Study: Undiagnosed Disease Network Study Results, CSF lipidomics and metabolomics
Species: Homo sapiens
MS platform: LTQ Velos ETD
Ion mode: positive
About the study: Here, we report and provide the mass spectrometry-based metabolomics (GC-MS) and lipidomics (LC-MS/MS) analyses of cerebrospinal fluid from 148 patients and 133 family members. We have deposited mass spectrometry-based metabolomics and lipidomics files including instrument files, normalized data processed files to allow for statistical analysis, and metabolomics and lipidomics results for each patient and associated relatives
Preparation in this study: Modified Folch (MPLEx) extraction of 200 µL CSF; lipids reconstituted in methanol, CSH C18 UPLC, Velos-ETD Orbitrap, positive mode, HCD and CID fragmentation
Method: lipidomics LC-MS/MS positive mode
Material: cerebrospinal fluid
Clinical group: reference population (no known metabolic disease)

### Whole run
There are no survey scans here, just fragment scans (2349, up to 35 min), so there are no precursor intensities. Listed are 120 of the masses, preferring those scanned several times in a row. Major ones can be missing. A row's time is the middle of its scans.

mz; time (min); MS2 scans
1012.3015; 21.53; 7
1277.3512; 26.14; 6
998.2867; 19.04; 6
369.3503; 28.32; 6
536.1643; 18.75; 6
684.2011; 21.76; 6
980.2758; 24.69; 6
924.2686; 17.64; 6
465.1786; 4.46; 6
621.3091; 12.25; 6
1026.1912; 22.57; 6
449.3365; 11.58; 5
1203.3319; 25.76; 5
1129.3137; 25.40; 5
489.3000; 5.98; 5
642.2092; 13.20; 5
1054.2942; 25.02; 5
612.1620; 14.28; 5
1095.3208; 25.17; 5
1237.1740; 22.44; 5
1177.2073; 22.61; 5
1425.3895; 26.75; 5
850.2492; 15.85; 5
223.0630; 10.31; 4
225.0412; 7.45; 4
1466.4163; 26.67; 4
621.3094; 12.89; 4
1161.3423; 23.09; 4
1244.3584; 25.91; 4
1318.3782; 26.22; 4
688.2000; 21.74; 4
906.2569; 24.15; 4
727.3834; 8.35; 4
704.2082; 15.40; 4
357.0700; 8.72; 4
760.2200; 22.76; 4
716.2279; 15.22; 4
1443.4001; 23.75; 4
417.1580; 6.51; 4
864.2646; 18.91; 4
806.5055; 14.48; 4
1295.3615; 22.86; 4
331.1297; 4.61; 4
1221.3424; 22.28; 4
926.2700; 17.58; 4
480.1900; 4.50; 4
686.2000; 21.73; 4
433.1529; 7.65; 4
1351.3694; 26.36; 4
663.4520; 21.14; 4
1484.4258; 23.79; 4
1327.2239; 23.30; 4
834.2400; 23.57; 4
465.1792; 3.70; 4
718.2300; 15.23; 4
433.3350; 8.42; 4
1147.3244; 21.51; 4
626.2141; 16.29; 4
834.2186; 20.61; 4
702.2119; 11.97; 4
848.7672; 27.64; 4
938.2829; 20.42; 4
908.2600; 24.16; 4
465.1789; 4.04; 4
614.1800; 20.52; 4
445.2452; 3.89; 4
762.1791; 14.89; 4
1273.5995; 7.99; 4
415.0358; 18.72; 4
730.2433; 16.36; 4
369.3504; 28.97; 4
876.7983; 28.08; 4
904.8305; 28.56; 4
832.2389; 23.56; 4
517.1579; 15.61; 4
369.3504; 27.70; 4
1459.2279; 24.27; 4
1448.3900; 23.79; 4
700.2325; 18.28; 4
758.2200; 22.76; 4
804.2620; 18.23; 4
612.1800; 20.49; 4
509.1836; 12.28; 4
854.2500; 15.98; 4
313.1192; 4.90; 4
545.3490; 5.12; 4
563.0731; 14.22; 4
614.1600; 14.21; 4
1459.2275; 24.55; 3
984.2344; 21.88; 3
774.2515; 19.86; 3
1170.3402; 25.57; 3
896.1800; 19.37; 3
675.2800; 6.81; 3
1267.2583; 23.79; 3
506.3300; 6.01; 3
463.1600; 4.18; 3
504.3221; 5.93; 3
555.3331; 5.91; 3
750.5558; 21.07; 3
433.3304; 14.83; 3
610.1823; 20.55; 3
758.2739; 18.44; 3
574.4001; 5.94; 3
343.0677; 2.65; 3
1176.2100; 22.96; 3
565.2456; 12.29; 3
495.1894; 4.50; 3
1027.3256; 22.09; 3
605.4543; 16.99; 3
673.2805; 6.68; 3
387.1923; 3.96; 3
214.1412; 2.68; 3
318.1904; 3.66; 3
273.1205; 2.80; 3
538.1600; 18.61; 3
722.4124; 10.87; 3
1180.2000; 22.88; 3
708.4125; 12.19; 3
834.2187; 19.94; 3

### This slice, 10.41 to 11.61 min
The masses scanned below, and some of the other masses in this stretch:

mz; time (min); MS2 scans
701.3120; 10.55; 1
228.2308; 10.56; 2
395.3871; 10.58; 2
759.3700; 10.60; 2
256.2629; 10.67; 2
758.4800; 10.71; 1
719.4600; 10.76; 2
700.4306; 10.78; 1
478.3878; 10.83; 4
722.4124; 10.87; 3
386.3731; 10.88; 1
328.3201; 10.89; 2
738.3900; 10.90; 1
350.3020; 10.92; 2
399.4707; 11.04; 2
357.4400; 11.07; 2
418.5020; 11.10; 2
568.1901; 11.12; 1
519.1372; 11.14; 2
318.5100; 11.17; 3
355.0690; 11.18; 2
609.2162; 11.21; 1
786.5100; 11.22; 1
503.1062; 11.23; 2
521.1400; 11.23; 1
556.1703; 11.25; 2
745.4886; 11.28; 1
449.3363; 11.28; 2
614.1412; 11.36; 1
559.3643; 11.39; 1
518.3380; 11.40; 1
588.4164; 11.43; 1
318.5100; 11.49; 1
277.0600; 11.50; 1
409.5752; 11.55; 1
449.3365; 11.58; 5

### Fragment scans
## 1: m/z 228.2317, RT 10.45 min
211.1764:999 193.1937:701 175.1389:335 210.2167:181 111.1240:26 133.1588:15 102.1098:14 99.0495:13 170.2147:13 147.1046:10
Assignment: Tentative composition C14H30NO+. Much of the strong signal is not assigned to this ion.

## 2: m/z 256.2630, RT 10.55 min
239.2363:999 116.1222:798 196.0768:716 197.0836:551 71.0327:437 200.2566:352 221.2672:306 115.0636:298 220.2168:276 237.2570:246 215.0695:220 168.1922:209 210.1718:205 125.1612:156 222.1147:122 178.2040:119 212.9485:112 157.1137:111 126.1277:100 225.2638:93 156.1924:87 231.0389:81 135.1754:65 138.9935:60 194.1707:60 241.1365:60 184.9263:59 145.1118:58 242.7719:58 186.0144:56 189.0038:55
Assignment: Tentative composition C16H34NO+.

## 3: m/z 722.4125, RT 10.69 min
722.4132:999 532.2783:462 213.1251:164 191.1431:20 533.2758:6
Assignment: Tentatively Antioxidant TH-1790, Cc1cc(C(C)(C)C)c(O)c(C)c1Cn1c(=O)n(Cc2c(C)cc(C(C)(C)C)c(O)c2C)c(=O)n(Cc2c(C)cc(C(C)(C)C)c(O)c2C)c1=O (C42H57N3O6, [M+Na]+). Class: Benzene and substituted derivatives.
Possible structures for C42H57N3O6 [M+Na]+ (probability):
- Antioxidant TH-1790, Cc1cc(C(C)(C)C)c(O)c(C)c1Cn1c(=O)n(Cc2c(C)cc(C(C)(C)C)c(O)c2C)c(=O)n(Cc2c(C)cc(C(C)(C)C)c(O)c2C)c1=O (0.57)
- CCc1cc(Cn2c(=O)n(Cc3cc(CC)c(O)c(C(C)(C)C)c3)c(=O)n(Cc3cc(CC)c(O)c(C(C)(C)C)c3)c2=O)cc(C(C)(C)C)c1O (0.04)
- CC(C)c1cc(Cn2c(=O)n(Cc3cc(C(C)C)c(O)c(C(C)C)c3)c(=O)n(Cc3cc(C(C)C)c(O)c(C(C)C)c3)c2=O)cc(C(C)C)c1O (0.04)
- none of these (0.35)
Fragment ions:
- 191.1431 C13H19O+
- 213.1251 C13H18NaO+
- 722.4132 precursor

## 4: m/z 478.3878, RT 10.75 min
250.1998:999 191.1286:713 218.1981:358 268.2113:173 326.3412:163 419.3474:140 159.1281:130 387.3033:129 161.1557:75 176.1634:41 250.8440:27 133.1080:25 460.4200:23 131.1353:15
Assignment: The ion is C29H52NO4+. A better scan would help confirm this.

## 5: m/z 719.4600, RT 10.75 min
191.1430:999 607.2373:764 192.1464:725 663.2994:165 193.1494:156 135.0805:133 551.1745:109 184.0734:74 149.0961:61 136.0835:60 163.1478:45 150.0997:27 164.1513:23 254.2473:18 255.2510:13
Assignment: By mass alone: 149.0961 C10H13O+, 135.0805 C9H11O+. No formula scored well. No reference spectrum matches.

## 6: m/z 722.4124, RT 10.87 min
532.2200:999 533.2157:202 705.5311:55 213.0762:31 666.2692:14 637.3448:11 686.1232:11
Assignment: Tentatively Antioxidant TH-1790, Cc1cc(C(C)(C)C)c(O)c(C)c1Cn1c(=O)n(Cc2c(C)cc(C(C)(C)C)c(O)c2C)c(=O)n(Cc2c(C)cc(C(C)(C)C)c(O)c2C)c1=O (C42H57N3O6, [M+Na]+). A better scan would help confirm this.
Possible structures for C42H57N3O6 [M+Na]+ (probability):
- Antioxidant TH-1790, Cc1cc(C(C)(C)C)c(O)c(C)c1Cn1c(=O)n(Cc2c(C)cc(C(C)(C)C)c(O)c2C)c(=O)n(Cc2c(C)cc(C(C)(C)C)c(O)c2C)c1=O (0.53)
- CCc1cc(Cn2c(=O)n(Cc3cc(CC)c(O)c(C(C)(C)C)c3)c(=O)n(Cc3cc(CC)c(O)c(C(C)(C)C)c3)c2=O)cc(C(C)(C)C)c1O (0.03)
- CC(C)c1cc(Cn2c(=O)n(Cc3cc(C(C)C)c(O)c(C(C)C)c3)c(=O)n(Cc3cc(C(C)C)c(O)c(C(C)C)c3)c2=O)cc(C(C)C)c1O (0.03)
- none of these (0.41)

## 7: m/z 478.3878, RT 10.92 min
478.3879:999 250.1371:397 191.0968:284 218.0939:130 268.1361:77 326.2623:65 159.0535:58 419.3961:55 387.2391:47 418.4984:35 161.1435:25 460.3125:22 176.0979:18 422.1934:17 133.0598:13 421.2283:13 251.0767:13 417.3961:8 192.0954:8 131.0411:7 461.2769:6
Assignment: The ion is C29H52NO4+. A better scan would help confirm this.

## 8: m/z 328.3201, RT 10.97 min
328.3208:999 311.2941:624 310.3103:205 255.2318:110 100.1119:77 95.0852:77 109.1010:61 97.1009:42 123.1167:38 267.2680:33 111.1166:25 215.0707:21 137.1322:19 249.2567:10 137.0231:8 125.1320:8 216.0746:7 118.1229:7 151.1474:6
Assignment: Tentatively NAE 18:0, CCCCCCCCCCCCCCCCCC(=O)NCCO or a related isomer (C20H41NO2, [M+H]+).
Fragment ions:
- 95.0852 C7H11+
- 97.1009 C7H13+
- 100.1119 C6H14N+
- 109.1010 C8H13+
- 123.1167 C9H15+
- 255.2318 C16H31O2+
- 267.2680 C18H35O+
- 310.3103 C20H40NO+
- 311.2941 C20H39O2+
- 328.3208 precursor

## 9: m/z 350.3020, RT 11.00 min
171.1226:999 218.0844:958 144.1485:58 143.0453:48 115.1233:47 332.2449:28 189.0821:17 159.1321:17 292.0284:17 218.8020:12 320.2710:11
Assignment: Appears at about the same time as scan 8, and the two masses fit one molecule, C20H41NO2, as [M+H]+ there and [M+Na]+ here. The ion is then C20H41NNaO2+.

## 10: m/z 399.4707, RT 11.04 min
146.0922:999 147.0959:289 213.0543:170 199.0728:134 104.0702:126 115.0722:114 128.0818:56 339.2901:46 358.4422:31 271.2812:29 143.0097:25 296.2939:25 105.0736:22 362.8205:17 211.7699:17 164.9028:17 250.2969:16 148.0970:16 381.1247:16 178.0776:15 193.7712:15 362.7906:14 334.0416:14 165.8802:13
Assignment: By mass alone: 146.0922 C5H12N3O2+, 128.0818 C5H10N3O+, 104.0702 C4H10NO2+. No formula scored well. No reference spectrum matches.

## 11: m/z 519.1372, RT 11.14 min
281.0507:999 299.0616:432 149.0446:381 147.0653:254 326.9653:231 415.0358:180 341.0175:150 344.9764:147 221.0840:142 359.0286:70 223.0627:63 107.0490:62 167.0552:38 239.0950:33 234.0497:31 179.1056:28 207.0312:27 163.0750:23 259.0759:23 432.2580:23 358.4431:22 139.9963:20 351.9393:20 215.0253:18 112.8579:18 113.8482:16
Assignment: By mass alone: 149.0446 C5H9O5+, 147.0653 C6H11O4+, 107.0490 C7H7O+. No formula scored well. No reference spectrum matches.

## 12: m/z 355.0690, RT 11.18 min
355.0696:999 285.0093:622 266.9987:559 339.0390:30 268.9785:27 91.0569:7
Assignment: Reads as siloxane background ion.

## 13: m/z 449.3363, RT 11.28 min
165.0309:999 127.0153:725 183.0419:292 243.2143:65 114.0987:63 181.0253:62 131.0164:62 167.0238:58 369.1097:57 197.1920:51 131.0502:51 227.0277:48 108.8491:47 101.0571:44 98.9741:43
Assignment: Tentative composition C26H45N2O4+. A better scan would help confirm this.

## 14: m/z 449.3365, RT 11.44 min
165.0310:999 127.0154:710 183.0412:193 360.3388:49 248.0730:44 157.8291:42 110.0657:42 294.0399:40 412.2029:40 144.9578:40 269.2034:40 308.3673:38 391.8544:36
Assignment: Tentative composition C26H45N2O4+. A better scan would help confirm this.

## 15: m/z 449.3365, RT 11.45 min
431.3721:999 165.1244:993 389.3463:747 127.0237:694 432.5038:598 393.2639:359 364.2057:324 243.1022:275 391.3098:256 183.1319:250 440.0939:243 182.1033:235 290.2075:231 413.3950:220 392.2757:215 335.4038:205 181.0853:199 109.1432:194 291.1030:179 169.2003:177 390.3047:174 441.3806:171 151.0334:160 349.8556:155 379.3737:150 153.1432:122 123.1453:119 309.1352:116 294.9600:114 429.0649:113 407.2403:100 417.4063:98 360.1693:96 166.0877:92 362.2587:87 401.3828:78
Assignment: Tentative composition C26H45N2O4+. A better scan would help confirm this.

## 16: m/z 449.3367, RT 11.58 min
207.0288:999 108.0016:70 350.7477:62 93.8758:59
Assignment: Tentative composition C26H45N2O4+. A better scan would help confirm this. Much of the strong signal is not assigned to this ion.

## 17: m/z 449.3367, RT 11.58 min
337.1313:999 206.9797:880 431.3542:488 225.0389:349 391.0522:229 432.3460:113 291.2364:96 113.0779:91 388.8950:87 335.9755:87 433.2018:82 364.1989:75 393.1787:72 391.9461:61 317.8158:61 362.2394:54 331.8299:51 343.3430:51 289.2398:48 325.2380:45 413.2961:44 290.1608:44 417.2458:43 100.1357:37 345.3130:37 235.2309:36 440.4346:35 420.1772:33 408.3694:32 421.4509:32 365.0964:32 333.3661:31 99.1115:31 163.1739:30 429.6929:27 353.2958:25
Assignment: Tentative composition C26H45N2O4+. A better scan would help confirm this. Much of the strong signal is not assigned to this ion.

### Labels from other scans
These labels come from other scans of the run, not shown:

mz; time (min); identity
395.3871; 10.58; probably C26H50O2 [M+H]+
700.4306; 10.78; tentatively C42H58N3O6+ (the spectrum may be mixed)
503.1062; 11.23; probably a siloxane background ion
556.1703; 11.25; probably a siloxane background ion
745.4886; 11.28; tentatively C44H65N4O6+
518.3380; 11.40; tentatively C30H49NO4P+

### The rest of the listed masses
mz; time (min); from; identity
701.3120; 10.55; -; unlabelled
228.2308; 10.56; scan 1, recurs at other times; tentatively C14H30NO+ (the spectrum may be mixed) (perhaps background, or a peak's tail)
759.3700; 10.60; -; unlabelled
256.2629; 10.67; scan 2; tentatively C16H34NO+
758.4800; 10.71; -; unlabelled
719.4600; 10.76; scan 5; unlabelled
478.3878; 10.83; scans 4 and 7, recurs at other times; probably C29H52NO4+ (perhaps background, or a peak's tail)
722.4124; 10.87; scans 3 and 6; tentatively Antioxidant TH-1790, C42H57N3O6 [M+Na]+, usually a lab contaminant
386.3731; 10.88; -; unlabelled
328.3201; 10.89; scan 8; tentatively NAE 18:0 or an isomer, C20H41NO2 [M+H]+
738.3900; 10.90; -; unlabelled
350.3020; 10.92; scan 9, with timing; probably [M+Na]+ of the molecule that gives 328.3201 (tentatively NAE 18:0 or an isomer)
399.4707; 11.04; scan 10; unlabelled
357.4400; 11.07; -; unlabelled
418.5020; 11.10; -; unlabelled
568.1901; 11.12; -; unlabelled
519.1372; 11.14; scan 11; unlabelled
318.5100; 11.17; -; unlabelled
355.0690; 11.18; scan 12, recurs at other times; probably a siloxane background ion (perhaps background, or a peak's tail)
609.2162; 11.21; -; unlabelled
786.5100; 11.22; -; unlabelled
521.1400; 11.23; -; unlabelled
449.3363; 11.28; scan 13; tentatively C26H45N2O4+
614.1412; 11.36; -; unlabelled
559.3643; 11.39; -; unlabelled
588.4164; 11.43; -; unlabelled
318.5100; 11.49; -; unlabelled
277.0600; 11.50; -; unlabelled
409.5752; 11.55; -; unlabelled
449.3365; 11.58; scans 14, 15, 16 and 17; tentatively C26H45N2O4+

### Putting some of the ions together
- At 10.89 min, 2 masses probably come from one molecule, tentatively NAE 18:0 or an isomer (C20H41NO2): 328.3201 [M+H]+ and 350.3020 [M+Na]+.